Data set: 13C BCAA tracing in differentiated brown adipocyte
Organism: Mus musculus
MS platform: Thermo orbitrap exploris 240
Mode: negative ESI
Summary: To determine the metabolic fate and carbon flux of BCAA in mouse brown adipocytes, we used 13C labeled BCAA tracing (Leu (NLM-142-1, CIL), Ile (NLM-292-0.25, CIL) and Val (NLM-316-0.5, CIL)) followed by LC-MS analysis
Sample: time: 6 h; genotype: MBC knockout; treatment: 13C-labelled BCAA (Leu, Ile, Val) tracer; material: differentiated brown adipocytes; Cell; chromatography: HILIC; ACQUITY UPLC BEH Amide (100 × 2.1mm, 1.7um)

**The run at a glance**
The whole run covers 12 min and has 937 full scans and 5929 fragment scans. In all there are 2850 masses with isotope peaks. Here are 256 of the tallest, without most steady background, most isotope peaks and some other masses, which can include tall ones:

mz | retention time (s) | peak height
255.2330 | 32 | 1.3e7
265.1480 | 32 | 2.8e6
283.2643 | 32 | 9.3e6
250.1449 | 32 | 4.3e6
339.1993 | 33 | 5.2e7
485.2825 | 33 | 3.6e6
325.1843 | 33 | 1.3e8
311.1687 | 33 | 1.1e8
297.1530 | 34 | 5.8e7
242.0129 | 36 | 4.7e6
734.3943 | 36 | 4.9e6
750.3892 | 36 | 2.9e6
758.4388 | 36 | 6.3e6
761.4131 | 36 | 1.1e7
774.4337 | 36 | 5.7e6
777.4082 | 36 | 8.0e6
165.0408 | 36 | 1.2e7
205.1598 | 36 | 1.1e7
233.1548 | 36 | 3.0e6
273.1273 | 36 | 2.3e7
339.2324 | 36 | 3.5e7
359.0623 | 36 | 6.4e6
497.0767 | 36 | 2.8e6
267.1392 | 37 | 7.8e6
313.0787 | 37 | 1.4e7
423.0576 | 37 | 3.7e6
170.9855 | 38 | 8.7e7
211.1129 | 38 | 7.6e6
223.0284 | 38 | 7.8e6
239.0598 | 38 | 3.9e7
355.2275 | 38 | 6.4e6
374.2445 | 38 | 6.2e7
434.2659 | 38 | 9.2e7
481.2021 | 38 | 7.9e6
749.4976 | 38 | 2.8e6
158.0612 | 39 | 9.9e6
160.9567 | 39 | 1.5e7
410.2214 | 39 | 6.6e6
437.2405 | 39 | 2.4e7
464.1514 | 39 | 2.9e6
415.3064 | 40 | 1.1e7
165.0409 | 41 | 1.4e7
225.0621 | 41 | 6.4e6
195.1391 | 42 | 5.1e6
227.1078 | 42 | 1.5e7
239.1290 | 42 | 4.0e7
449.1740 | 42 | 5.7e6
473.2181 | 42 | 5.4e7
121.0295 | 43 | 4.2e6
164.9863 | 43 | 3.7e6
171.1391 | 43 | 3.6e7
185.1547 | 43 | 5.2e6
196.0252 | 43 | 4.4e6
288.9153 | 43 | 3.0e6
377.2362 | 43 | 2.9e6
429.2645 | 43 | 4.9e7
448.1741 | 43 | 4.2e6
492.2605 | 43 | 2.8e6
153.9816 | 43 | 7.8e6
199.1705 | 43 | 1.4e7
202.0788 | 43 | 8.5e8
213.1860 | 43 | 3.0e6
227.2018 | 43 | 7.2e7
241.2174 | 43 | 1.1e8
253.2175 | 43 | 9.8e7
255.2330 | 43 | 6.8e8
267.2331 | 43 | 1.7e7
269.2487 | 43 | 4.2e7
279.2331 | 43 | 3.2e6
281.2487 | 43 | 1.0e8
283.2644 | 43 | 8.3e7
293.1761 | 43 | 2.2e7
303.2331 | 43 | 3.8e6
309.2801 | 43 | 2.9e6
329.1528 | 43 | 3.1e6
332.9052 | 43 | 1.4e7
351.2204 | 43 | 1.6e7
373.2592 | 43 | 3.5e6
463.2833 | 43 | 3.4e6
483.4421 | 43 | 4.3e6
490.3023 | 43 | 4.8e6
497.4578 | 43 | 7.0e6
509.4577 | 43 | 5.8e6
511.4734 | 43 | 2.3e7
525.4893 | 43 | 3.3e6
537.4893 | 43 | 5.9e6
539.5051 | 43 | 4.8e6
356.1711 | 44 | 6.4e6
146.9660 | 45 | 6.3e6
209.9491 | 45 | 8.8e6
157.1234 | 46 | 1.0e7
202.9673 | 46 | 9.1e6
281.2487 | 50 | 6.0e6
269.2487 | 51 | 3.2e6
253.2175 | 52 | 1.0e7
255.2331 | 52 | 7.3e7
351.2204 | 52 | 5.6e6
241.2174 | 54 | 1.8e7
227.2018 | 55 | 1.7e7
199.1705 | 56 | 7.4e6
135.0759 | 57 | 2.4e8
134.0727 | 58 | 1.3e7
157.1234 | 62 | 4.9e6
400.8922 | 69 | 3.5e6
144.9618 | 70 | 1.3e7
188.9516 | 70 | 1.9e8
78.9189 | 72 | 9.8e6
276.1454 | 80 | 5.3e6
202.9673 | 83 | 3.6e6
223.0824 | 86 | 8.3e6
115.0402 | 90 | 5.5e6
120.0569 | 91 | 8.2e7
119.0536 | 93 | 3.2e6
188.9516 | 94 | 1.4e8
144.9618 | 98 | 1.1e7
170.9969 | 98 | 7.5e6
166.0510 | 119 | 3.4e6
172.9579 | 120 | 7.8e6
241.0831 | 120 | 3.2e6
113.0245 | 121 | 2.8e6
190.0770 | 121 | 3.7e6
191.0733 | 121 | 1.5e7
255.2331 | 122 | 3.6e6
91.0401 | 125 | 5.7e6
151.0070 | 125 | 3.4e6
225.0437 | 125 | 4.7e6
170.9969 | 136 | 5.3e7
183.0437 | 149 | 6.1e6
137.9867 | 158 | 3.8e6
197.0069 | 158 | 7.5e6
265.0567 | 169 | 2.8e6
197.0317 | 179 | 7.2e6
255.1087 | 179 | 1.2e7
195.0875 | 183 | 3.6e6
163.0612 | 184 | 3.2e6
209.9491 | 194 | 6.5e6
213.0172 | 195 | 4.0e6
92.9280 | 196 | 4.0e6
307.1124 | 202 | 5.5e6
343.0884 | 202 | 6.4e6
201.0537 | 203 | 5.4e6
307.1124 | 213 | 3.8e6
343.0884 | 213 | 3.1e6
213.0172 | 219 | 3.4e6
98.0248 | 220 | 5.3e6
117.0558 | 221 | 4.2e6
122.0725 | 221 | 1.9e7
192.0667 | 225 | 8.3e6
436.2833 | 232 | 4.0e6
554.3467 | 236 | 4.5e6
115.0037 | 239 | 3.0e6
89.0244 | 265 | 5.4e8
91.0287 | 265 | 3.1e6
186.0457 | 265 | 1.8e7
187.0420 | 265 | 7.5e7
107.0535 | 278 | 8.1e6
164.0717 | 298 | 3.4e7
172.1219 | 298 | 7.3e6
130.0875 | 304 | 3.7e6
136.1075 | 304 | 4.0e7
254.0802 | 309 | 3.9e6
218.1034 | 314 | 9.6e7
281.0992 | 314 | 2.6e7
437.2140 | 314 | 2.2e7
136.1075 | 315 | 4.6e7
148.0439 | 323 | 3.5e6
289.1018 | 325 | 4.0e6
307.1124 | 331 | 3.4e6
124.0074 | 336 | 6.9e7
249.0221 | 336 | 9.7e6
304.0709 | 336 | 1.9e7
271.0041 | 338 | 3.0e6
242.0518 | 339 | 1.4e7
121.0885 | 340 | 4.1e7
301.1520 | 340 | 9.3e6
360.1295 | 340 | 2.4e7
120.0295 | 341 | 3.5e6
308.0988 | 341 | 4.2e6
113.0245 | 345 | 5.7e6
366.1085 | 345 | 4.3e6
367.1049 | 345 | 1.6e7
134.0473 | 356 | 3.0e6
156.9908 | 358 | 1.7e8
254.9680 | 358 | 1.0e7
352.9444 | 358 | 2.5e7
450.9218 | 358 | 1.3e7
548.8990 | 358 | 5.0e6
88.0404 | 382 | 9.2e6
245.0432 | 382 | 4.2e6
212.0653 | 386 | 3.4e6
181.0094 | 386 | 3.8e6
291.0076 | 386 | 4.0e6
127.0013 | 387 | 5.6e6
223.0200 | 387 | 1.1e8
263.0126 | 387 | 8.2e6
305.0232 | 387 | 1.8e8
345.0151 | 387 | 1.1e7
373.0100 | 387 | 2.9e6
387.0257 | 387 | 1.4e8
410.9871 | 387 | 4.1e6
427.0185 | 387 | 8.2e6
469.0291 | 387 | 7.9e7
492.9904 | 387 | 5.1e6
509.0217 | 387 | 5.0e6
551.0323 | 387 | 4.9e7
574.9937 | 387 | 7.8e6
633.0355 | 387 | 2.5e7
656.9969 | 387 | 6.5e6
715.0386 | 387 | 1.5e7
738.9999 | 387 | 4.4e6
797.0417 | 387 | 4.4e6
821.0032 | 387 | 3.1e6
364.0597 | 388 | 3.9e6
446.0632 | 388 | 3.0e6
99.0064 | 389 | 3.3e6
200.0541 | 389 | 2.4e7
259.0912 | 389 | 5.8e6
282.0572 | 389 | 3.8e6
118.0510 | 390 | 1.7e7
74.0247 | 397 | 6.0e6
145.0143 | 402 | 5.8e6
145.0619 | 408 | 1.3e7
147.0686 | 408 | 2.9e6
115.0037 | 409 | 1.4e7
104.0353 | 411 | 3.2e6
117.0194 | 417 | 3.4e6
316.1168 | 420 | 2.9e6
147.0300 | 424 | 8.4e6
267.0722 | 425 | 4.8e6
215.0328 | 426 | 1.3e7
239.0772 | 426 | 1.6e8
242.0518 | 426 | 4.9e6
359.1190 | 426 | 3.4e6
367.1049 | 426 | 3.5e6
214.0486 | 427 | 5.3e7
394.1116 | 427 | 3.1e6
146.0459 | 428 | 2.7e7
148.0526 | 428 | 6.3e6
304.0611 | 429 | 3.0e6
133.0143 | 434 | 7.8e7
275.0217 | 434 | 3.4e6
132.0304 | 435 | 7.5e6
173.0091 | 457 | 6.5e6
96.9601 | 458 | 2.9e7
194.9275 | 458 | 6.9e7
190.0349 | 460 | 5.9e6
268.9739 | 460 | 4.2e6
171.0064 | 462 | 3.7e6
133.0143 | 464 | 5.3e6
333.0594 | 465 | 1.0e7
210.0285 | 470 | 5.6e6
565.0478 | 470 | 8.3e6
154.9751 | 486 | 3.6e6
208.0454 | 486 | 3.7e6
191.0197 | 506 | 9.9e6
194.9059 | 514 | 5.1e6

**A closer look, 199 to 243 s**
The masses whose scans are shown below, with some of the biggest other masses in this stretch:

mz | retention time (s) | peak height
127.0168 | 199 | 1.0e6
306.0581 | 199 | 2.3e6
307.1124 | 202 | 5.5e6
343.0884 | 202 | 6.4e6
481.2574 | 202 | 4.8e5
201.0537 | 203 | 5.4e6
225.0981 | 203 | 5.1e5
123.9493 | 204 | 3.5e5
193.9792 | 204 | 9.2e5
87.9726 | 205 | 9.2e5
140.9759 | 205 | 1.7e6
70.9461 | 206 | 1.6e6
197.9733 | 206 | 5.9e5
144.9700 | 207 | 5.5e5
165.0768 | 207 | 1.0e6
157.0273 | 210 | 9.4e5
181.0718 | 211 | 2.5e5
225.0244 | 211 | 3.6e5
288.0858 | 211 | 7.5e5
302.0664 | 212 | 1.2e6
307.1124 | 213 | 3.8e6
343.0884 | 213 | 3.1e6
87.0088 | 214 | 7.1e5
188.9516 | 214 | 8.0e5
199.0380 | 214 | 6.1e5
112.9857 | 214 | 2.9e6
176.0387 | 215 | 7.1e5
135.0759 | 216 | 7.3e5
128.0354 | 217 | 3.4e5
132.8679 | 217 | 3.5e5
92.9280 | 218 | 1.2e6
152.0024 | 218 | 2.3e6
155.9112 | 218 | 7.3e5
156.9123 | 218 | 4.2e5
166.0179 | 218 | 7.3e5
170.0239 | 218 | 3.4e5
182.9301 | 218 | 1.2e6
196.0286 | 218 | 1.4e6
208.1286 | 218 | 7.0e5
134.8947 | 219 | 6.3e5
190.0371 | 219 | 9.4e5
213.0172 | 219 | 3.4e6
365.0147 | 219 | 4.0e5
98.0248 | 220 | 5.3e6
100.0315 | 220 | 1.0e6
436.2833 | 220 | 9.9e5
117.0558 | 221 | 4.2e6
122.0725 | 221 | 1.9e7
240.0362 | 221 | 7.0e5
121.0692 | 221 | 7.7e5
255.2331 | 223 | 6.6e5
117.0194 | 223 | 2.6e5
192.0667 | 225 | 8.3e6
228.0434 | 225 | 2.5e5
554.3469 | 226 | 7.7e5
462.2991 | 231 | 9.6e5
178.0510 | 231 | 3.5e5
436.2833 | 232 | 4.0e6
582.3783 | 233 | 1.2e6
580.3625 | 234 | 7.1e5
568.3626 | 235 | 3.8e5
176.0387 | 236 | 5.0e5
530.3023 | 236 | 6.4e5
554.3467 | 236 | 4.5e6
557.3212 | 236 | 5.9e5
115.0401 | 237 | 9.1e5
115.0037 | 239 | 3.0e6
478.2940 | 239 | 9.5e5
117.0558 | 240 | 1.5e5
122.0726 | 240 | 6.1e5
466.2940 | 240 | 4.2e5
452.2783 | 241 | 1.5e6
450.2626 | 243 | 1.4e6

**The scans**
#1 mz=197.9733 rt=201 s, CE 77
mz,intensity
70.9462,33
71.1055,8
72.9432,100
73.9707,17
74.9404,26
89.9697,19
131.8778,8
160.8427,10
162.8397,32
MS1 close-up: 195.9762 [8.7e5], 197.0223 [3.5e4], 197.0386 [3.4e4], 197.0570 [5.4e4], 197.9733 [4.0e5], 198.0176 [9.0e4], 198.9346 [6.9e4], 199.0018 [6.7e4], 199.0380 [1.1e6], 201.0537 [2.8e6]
Likely inorganic or metal-containing ion. (p = 0.80)

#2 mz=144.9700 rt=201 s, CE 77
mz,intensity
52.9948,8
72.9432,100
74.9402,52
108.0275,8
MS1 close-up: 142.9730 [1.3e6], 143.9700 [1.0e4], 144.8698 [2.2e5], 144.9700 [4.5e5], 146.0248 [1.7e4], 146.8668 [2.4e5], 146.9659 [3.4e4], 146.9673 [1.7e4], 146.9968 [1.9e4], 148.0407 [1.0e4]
Likely inorganic or metal-containing ion. (p = 0.65)

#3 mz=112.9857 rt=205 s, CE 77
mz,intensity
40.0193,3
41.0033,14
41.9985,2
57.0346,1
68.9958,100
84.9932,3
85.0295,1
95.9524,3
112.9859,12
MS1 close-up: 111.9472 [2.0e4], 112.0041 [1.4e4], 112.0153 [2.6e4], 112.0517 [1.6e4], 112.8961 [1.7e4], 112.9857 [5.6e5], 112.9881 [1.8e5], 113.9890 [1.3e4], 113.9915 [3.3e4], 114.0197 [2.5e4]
[M-H]- of C2HF3O2, probably Trifluoroacetic acid, O=C(O)C(F)(F)F. This scan alone may not settle the call. (p = 0.78).
Assigned peaks:
m/z 68.9958 CF3- (loss of CO2)
m/z 112.9859 C2F3O2- (precursor)
Ranked candidates for C2HF3O2 [M-H]-:
Trifluoroacetic acid, O=C(O)C(F)(F)F: 78%
none of these: 22%

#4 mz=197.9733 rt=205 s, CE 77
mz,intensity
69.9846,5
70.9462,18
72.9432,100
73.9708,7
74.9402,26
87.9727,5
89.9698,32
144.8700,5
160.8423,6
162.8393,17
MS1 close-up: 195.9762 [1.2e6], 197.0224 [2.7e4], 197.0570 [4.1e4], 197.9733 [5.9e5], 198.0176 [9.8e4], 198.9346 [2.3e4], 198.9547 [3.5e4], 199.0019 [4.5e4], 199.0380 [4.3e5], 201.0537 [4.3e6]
Likely inorganic or metal-containing ion. (p = 0.80)

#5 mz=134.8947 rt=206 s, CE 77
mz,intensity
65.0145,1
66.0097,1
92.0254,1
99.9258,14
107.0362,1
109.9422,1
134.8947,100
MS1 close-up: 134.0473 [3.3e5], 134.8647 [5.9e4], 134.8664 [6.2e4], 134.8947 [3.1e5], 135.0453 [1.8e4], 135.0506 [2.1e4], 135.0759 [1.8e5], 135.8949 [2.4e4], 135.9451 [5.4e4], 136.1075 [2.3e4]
No confident formula. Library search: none. The spectrum may be mixed.

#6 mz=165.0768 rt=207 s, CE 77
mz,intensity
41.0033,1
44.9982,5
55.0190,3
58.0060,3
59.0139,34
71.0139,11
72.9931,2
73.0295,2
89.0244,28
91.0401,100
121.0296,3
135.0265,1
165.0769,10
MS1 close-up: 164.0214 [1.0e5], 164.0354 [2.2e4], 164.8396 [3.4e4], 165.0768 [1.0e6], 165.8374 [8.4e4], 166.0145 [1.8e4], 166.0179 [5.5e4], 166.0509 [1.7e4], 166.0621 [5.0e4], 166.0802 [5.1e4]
The ion is C6H13O5-. (p = 1.00).
Assigned peaks:
m/z 44.9982 CHO2-
m/z 59.0139 C2H3O2-
m/z 71.0139 C3H3O2-
m/z 89.0244 C3H5O3- (loss of C3H8O2)
m/z 91.0401 C3H7O3- (loss of C3H6O2)
m/z 165.0769 C6H13O5- (precursor)

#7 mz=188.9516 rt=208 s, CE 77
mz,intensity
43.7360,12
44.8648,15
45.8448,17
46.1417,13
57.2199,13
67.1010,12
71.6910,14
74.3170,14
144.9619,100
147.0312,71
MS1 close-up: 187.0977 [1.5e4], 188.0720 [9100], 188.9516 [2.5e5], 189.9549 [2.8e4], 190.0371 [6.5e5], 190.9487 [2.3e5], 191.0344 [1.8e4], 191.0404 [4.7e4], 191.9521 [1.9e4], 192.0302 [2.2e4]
Ion C7H3Cl2O2-, likely [M-H]- of C7H4Cl2O2; structure open. Much of the strong signal is not assigned to this ion.

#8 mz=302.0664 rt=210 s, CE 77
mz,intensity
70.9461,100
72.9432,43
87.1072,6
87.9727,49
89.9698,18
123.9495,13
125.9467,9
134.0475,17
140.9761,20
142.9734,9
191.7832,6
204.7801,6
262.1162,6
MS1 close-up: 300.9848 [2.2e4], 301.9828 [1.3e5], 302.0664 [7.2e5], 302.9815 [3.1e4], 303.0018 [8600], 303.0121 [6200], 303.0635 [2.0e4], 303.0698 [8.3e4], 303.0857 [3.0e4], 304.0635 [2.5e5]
Likely inorganic or metal-containing ion. (p = 0.80)

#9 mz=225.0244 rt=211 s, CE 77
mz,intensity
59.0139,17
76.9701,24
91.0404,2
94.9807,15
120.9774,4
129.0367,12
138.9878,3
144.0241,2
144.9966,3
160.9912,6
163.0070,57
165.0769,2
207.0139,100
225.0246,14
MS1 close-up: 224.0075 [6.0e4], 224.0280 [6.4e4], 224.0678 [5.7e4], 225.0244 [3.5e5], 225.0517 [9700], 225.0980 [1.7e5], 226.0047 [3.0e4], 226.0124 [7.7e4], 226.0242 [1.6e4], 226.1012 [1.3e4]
Losses from the precursor: H2O to 207.0139. By mass alone: 59.0139 C2H3O2-. No confident formula. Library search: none.

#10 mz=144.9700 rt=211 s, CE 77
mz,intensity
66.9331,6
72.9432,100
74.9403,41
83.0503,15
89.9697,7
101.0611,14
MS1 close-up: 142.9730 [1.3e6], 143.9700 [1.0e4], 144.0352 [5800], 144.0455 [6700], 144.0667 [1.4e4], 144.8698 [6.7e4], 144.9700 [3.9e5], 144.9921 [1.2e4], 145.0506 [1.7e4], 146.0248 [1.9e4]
Likely inorganic or metal-containing ion. (p = 0.80)

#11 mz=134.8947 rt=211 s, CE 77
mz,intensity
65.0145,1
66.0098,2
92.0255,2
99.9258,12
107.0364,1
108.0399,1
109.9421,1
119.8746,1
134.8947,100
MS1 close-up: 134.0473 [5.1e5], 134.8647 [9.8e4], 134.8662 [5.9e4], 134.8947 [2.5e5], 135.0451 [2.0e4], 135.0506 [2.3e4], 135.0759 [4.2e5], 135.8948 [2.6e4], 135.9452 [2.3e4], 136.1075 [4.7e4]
No confident formula. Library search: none. The spectrum may be mixed.

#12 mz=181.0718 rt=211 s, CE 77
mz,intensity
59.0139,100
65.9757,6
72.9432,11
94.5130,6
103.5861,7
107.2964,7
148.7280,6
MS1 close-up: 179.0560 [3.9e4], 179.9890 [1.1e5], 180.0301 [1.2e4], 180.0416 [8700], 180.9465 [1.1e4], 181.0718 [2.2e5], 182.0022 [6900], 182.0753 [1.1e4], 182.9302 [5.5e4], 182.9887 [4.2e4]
Ion C6H13O6-, likely [M-H]- of C6H14O6; structure open. (p = 0.91).
Assigned peaks:
m/z 59.0139 C2H3O2-
Ranked candidates for C6H14O6 [M-H]-:
Mannitol, OCC(O)C(O)C(O)C(O)CO: 30%
none of these: 70%

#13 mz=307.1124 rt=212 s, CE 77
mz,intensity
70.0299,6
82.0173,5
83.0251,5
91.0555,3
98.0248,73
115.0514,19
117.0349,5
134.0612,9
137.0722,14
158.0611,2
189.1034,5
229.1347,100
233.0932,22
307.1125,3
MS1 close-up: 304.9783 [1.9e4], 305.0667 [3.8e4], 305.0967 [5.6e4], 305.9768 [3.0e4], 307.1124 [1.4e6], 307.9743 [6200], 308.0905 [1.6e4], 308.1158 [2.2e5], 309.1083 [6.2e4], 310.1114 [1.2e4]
[M-H]- of C15H20N2O3S, probably benzylpenilloic acid, CC1(C)SC(CNC(=O)Cc2ccccc2)NC1C(=O)O. (p = 0.78).
Assigned peaks:
m/z 70.0299 C3H4NO-
m/z 83.0251 C3H3N2O-
m/z 98.0248 C4H4NO2-
m/z 115.0514 C4H7N2O2-
m/z 117.0349 C8H5O-
m/z 134.0612 C8H8NO-
m/z 137.0722 C7H9N2O-
m/z 189.1034 C11H13N2O-
m/z 229.1347 C14H17N2O- (loss of CH2O2S)
m/z 233.0932 C12H13N2O3- (loss of C3H6S)
m/z 307.1125 C15H19N2O3S- (precursor)
Ranked candidates for C15H20N2O3S [M-H]-:
benzylpenilloic acid, CC1(C)SC(CNC(=O)Cc2ccccc2)NC1C(=O)O: 78%
none of these: 22%

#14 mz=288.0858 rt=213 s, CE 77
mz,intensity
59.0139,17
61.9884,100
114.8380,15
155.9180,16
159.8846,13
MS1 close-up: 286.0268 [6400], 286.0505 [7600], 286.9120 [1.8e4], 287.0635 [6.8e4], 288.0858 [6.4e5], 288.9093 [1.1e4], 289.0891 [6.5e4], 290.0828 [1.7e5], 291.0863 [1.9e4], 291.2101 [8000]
By mass alone: 59.0139 C2H3O2-. Ranked ion formulas (unconfirmed): C9H19ClNO7- 0.18; C8H19NO8P- 0.18. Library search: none.

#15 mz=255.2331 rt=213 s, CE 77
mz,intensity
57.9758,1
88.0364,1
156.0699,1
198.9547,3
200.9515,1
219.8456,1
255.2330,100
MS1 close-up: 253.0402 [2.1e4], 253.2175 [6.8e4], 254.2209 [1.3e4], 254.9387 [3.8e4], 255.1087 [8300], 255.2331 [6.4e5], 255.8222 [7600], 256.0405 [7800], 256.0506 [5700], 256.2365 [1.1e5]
Ion formula probably C16H31O2-.

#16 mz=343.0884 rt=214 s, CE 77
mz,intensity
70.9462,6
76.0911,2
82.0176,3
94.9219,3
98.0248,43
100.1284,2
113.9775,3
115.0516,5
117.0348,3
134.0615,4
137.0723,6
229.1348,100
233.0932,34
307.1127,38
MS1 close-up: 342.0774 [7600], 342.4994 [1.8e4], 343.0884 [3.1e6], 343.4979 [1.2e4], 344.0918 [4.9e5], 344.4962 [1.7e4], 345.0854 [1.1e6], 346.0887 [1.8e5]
Elutes with scan 13, and together they fit one molecule, C15H20N2O3S, as [M-H]- there and [M+Cl]- here. [M+Cl]- of C15H20N2O3S, probably benzylpenilloic acid, CC1(C)SC(CNC(=O)Cc2ccccc2)NC1C(=O)O. Another ion of the same compound would help confirm this. (p = 0.73).
Assigned peaks:
m/z 98.0248 C4H4NO2-
m/z 115.0516 C4H7N2O2-
m/z 137.0723 C7H9N2O-
m/z 229.1348 C14H17N2O-
m/z 233.0932 C12H13N2O3-
m/z 307.1127 C15H19N2O3S- (loss of HCl)

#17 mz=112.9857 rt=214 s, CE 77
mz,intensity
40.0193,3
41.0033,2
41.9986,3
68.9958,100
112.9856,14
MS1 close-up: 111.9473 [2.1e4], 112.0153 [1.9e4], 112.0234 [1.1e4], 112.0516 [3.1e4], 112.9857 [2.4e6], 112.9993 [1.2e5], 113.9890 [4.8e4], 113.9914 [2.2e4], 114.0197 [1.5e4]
[M-H]- of C2HF3O2, probably Trifluoroacetic acid, O=C(O)C(F)(F)F. (p = 0.82). Likely class: Carboxylic acids and derivatives.
Assigned peaks:
m/z 68.9958 CF3- (loss of CO2)
m/z 112.9856 C2F3O2- (precursor)
Ranked candidates for C2HF3O2 [M-H]-:
Trifluoroacetic acid, O=C(O)C(F)(F)F: 82%
none of these: 18%

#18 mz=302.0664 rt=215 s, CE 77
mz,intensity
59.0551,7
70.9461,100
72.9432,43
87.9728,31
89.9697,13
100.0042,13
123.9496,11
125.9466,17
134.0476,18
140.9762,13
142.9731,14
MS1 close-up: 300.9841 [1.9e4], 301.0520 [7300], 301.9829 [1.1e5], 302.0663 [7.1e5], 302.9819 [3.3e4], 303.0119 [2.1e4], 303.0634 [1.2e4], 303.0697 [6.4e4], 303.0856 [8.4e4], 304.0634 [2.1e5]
Likely inorganic or metal-containing ion. (p = 0.80)

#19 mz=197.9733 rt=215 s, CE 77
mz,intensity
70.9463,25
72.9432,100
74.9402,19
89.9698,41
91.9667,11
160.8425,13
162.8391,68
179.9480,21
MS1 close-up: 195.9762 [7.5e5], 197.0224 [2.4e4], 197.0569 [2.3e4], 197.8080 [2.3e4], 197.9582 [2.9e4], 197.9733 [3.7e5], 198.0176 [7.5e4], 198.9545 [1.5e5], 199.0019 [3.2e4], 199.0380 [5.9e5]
Likely inorganic or metal-containing ion. (p = 0.80)

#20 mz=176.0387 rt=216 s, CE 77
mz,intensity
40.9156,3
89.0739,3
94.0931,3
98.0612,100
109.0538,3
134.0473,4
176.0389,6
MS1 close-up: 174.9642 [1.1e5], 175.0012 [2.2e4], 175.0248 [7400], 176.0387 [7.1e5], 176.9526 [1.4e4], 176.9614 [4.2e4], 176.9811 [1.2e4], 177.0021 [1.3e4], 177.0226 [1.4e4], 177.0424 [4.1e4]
Ion C6H10NO3S-, likely [M-H]- of C6H11NO3S; structure open. (p = 0.91).
Assigned peaks:
m/z 98.0612 C5H8NO- (loss of CH2O2S)
m/z 176.0389 C6H10NO3S- (precursor)

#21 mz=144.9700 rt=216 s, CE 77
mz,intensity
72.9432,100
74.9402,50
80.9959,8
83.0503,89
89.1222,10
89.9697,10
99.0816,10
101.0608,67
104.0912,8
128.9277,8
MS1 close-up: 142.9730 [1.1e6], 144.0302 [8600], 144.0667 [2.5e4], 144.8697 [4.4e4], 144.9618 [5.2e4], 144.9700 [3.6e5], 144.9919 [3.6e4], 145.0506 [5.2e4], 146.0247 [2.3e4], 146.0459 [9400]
Likely inorganic or metal-containing ion. This scan alone may not settle the call. (p = 0.78)

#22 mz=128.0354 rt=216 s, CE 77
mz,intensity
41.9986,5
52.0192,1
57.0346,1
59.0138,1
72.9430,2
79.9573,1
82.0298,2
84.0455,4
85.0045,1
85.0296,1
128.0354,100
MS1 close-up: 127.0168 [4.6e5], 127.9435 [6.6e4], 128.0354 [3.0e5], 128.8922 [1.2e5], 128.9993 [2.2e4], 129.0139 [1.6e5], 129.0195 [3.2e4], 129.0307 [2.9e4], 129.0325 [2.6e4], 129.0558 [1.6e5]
The ion is C5H6NO3-. (p = 1.00).
Assigned peaks:
m/z 41.9986 CNO- (loss of C4H6O2)
m/z 52.0192 C3H2N- (loss of C2H4O3)
m/z 57.0346 C3H5O- (loss of C2HNO2)
m/z 59.0138 C2H3O2- (loss of C3H3NO)
m/z 82.0298 C4H4NO- (loss of CH2O2)
m/z 84.0455 C4H6NO- (loss of CO2)
m/z 85.0296 C4H5O2- (loss of HNCO)
m/z 128.0354 C5H6NO3- (precursor)

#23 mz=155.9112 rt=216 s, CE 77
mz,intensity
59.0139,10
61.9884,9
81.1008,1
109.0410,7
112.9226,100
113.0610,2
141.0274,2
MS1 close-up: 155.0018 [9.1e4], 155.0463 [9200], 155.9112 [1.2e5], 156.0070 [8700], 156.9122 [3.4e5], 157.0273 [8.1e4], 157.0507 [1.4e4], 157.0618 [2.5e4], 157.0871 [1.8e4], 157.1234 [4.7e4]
Likely inorganic or metal-containing ion. This scan alone may not settle the call. (p = 0.78)

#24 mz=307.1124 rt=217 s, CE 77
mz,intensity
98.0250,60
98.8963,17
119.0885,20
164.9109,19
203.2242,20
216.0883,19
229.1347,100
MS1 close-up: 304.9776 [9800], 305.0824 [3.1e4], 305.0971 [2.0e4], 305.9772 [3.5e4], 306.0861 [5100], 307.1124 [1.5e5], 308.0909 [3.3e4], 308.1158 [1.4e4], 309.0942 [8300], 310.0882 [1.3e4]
[M-H]- of C15H20N2O3S, probably benzylpenilloic acid, CC1(C)SC(CNC(=O)Cc2ccccc2)NC1C(=O)O. This scan alone may not settle the call. (p = 0.73).
Assigned peaks:
m/z 98.0250 C4H4NO2-
m/z 229.1347 C14H17N2O- (loss of CH2O2S)
Ranked candidates for C15H20N2O3S [M-H]-:
benzylpenilloic acid, CC1(C)SC(CNC(=O)Cc2ccccc2)NC1C(=O)O: 73%
none of these: 27%

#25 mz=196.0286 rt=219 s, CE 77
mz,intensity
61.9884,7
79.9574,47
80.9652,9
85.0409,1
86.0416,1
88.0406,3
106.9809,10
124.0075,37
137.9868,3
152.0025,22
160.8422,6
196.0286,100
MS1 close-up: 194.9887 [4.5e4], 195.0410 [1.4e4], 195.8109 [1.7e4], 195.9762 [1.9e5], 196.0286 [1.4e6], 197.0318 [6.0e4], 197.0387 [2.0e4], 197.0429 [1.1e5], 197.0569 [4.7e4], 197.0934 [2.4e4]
The ion is C5H10NO5S-. (p = 1.00).
Assigned peaks:
m/z 80.9652 HO3S-
m/z 88.0406 C3H6NO2-
m/z 106.9809 C2H3O3S- (loss of C3H7NO2)
m/z 124.0075 C2H6NO3S- (loss of C3H4O2)
m/z 137.9868 C2H4NO4S- (loss of C3H6O)
m/z 152.0025 C3H6NO4S- (loss of C2H4O)
m/z 196.0286 C5H10NO5S- (precursor)

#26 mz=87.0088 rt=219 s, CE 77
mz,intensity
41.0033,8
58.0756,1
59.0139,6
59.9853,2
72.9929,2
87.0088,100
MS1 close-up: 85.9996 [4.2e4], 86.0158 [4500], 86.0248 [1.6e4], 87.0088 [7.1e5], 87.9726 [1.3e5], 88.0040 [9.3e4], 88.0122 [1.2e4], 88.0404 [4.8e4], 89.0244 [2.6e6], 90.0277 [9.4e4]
The ion is C3H3O3-. (p = 1.00).
Assigned peaks:
m/z 41.0033 C2HO- (loss of CH2O2)
m/z 59.0139 C2H3O2- (loss of CO)
m/z 72.9929 C2HO3- (loss of CH2)
m/z 87.0088 C3H3O3- (precursor)

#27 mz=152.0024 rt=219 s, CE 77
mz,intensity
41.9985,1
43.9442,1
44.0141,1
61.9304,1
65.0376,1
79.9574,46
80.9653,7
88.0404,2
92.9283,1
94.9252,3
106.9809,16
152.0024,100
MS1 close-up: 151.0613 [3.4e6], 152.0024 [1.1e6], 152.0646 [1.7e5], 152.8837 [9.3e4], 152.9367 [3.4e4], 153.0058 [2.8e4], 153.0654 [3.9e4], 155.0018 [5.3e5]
Appears at about the same time as scan 25, whose fragments include this mass, so it may be a piece broken off in the ion source. From this scan alone: The ion is C3H6NO4S-. (p = 1.00).
Assigned peaks:
m/z 80.9653 HO3S- (loss of C3H5NO)
m/z 88.0404 C3H6NO2- (loss of O2S)
m/z 106.9809 C2H3O3S- (loss of CH3NO)
m/z 152.0024 C3H6NO4S- (precursor)

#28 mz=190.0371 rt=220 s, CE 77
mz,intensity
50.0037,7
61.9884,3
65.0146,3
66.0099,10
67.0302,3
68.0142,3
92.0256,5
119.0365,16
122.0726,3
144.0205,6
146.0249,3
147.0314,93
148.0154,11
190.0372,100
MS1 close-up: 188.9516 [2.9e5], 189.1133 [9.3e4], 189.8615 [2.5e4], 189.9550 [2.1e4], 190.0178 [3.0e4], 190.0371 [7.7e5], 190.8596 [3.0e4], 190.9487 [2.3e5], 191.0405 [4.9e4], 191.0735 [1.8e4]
Ion C7H4N5O2-, likely [M-H]- of C7H5N5O2; structure open. (p = 0.98). Likely class: Pteridines and derivatives.
Assigned peaks:
m/z 50.0037 C3N-
m/z 92.0256 C4H2N3- (loss of C3H2N2O2)
m/z 119.0365 C5H3N4- (loss of C2HNO2)
m/z 190.0372 C7H4N5O2- (precursor)
Ranked candidates for C7H5N5O2 [M-H]-:
2-amino-4-oxo-1H-pteridine-6-carbaldehyde, Nc1nc(=O)c2nc(C=O)cnc2[nH]1: 35%
7-amino-8H-pyrazino[2,3-e][1,3]diazepine-5,9-dione, Nc1nc(=O)c2nccnc2c(=O)[nH]1: 9%
ADG, NC(=O)C1=C2C(=O)N=C(N)N=C2N=C1: 4%
2-amino-7-methylpteridine-4,6-dione, CC1=NC2=NC(N)=NC(=O)C2=NC1=O: 4%
none of these: 48%

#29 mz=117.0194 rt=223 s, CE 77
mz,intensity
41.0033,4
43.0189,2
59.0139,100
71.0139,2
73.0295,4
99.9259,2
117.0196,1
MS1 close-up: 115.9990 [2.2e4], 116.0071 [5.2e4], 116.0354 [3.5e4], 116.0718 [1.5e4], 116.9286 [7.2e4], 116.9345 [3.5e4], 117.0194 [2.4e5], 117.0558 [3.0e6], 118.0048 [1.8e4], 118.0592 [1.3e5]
The ion is C4H5O4-. (p = 1.00).
Assigned peaks:
m/z 59.0139 C2H3O2- (loss of C2H2O2)
m/z 73.0295 C3H5O2- (loss of CO2)
m/z 117.0196 C4H5O4- (precursor)

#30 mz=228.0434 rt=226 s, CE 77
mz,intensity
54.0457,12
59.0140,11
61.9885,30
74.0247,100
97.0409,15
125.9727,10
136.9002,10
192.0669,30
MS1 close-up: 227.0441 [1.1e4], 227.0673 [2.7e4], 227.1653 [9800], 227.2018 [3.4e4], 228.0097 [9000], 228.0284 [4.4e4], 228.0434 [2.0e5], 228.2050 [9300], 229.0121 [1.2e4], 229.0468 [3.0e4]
The ion is C10H11ClNO3-. (p = 0.99).
Assigned peaks:
m/z 59.0140 C2H3O2-
m/z 74.0247 C2H4NO2-
m/z 192.0669 C10H10NO3- (loss of HCl)

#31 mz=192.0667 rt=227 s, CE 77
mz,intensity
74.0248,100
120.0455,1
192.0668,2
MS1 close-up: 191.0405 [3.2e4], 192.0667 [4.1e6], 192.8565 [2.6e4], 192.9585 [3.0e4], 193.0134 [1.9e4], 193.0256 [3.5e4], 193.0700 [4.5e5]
Best structure, with high confidence: Phenylacetylglycine, O=C(O)CNC(=O)Cc1ccccc1 (C10H11NO3, [M-H]-). (p = 0.93).
Assigned peaks:
m/z 74.0248 C2H4NO2- glycinate
m/z 192.0668 C10H10NO3- (precursor)
Ranked candidates for C10H11NO3 [M-H]-:
Phenylacetylglycine, O=C(O)CNC(=O)Cc1ccccc1: 93%
none of these: 7%

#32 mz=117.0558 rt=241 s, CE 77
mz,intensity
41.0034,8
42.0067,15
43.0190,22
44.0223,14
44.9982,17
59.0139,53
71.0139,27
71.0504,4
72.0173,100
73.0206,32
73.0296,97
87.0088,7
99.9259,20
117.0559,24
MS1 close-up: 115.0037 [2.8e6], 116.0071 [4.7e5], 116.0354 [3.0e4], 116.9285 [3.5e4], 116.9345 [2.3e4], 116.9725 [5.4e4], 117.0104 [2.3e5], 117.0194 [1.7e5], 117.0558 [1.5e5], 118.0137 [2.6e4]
The ion is C5H9O3-. (p = 1.00) The spectrum may be mixed.
Assigned peaks:
m/z 41.0034 C2HO- (loss of C3H8O2)
m/z 43.0190 C2H3O- (loss of C3H6O2)
m/z 44.9982 CHO2- (loss of C4H8O)
m/z 59.0139 C2H3O2- (loss of C3H6O)
m/z 71.0139 C3H3O2- (loss of C2H6O)
m/z 71.0504 C4H7O- (loss of CH2O2)
m/z 73.0296 C3H5O2- (loss of C2H4O)
m/z 87.0088 C3H3O3- (loss of C2H6)
m/z 117.0559 C5H9O3- (precursor)

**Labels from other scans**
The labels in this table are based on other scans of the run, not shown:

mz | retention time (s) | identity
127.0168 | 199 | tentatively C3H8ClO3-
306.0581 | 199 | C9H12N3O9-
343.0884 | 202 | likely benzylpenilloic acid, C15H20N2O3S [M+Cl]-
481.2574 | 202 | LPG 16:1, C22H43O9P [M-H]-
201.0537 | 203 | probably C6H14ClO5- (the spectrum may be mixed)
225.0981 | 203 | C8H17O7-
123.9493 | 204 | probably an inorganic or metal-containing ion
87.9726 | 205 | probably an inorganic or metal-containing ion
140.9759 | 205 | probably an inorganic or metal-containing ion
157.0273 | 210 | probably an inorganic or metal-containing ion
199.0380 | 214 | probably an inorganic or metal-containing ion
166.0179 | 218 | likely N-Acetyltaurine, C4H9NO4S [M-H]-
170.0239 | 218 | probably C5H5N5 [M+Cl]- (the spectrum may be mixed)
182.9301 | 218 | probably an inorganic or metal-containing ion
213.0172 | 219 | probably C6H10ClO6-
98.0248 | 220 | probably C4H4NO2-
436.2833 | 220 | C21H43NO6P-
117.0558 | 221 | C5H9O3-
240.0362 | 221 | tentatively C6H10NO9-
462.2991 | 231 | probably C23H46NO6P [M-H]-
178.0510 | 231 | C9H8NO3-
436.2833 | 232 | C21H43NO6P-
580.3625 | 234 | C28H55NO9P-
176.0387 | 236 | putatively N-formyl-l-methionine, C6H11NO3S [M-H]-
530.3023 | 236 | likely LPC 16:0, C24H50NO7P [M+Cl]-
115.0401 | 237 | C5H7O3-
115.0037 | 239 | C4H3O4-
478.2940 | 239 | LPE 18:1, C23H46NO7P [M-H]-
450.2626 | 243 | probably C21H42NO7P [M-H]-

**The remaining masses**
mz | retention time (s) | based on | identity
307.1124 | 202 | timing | probably [M-H]- of the molecule that gives 343.0884 (likely benzylpenilloic acid)
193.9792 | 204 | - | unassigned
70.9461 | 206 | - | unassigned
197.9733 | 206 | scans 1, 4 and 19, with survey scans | probably an isotope peak of 195.9762
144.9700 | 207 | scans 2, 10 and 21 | probably an inorganic or metal-containing ion
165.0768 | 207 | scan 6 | C6H13O5-
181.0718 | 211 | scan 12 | probably C6H14O6 [M-H]-
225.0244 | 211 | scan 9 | unassigned
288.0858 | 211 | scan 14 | unassigned
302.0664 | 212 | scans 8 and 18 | probably an inorganic or metal-containing ion
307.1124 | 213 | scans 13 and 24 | likely benzylpenilloic acid, C15H20N2O3S [M-H]-
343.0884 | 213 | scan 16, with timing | probably [M+Cl]- of the molecule that gives 307.1124 (likely benzylpenilloic acid)
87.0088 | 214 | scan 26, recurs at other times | C3H3O3- (perhaps background, or a peak's tail)
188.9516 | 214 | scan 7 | probably C7H4Cl2O2 [M-H]- (the spectrum may be mixed)
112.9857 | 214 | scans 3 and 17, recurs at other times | likely Trifluoroacetic acid, C2HF3O2 [M-H]-, usually a lab contaminant (perhaps background, or a peak's tail)
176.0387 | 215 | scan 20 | probably C6H11NO3S [M-H]-
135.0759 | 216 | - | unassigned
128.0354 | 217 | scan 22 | C5H6NO3-
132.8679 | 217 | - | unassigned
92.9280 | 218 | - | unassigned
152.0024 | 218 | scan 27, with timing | C3H6NO4S-, probably an in-source fragment of the molecule that gives 196.0286 (C5H10NO5S-)
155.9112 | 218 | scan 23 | probably an inorganic or metal-containing ion
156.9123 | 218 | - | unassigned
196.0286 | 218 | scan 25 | C5H10NO5S-
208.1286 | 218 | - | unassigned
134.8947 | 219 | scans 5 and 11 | unassigned
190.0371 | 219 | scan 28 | probably C7H5N5O2 [M-H]-
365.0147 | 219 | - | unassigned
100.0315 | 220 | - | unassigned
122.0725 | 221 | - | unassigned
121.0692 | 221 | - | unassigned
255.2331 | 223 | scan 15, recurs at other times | tentatively C16H31O2- (perhaps background, or a peak's tail)
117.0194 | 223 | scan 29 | C4H5O4-
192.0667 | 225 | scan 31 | Phenylacetylglycine, C10H11NO3 [M-H]-
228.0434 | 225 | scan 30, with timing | probably [M+Cl]- of the molecule that gives 192.0667 (Phenylacetylglycine)
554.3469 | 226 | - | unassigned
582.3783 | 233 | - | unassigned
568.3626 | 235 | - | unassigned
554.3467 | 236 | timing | probably [M+CH3COO]- of the molecule that gives 530.3023 (likely LPC 16:0)
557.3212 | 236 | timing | probably [M+NO3]- of the molecule that gives 530.3023 (likely LPC 16:0)
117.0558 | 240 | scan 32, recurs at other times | C5H9O3- (the spectrum may be mixed) (perhaps background, or a peak's tail)
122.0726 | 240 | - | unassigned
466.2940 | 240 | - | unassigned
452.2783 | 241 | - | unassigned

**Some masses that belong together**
- At 202 s, 2 masses probably come from one molecule, likely benzylpenilloic acid (C15H20N2O3S): 343.0884 [M+Cl]- and 307.1124 [M-H]-.
- At 213 s, 2 masses probably come from one molecule, likely benzylpenilloic acid (C15H20N2O3S): 307.1124 [M-H]- and 343.0884 [M+Cl]-.
- At 225 s, 2 masses probably come from one molecule, Phenylacetylglycine (C10H11NO3): 192.0667 [M-H]- and 228.0434 [M+Cl]-.
- At 236 s, 3 masses probably come from one molecule, likely LPC 16:0 (C24H50NO7P): 530.3023 [M+Cl]-, 554.3467 [M+CH3COO]- and 557.3212 [M+NO3]-.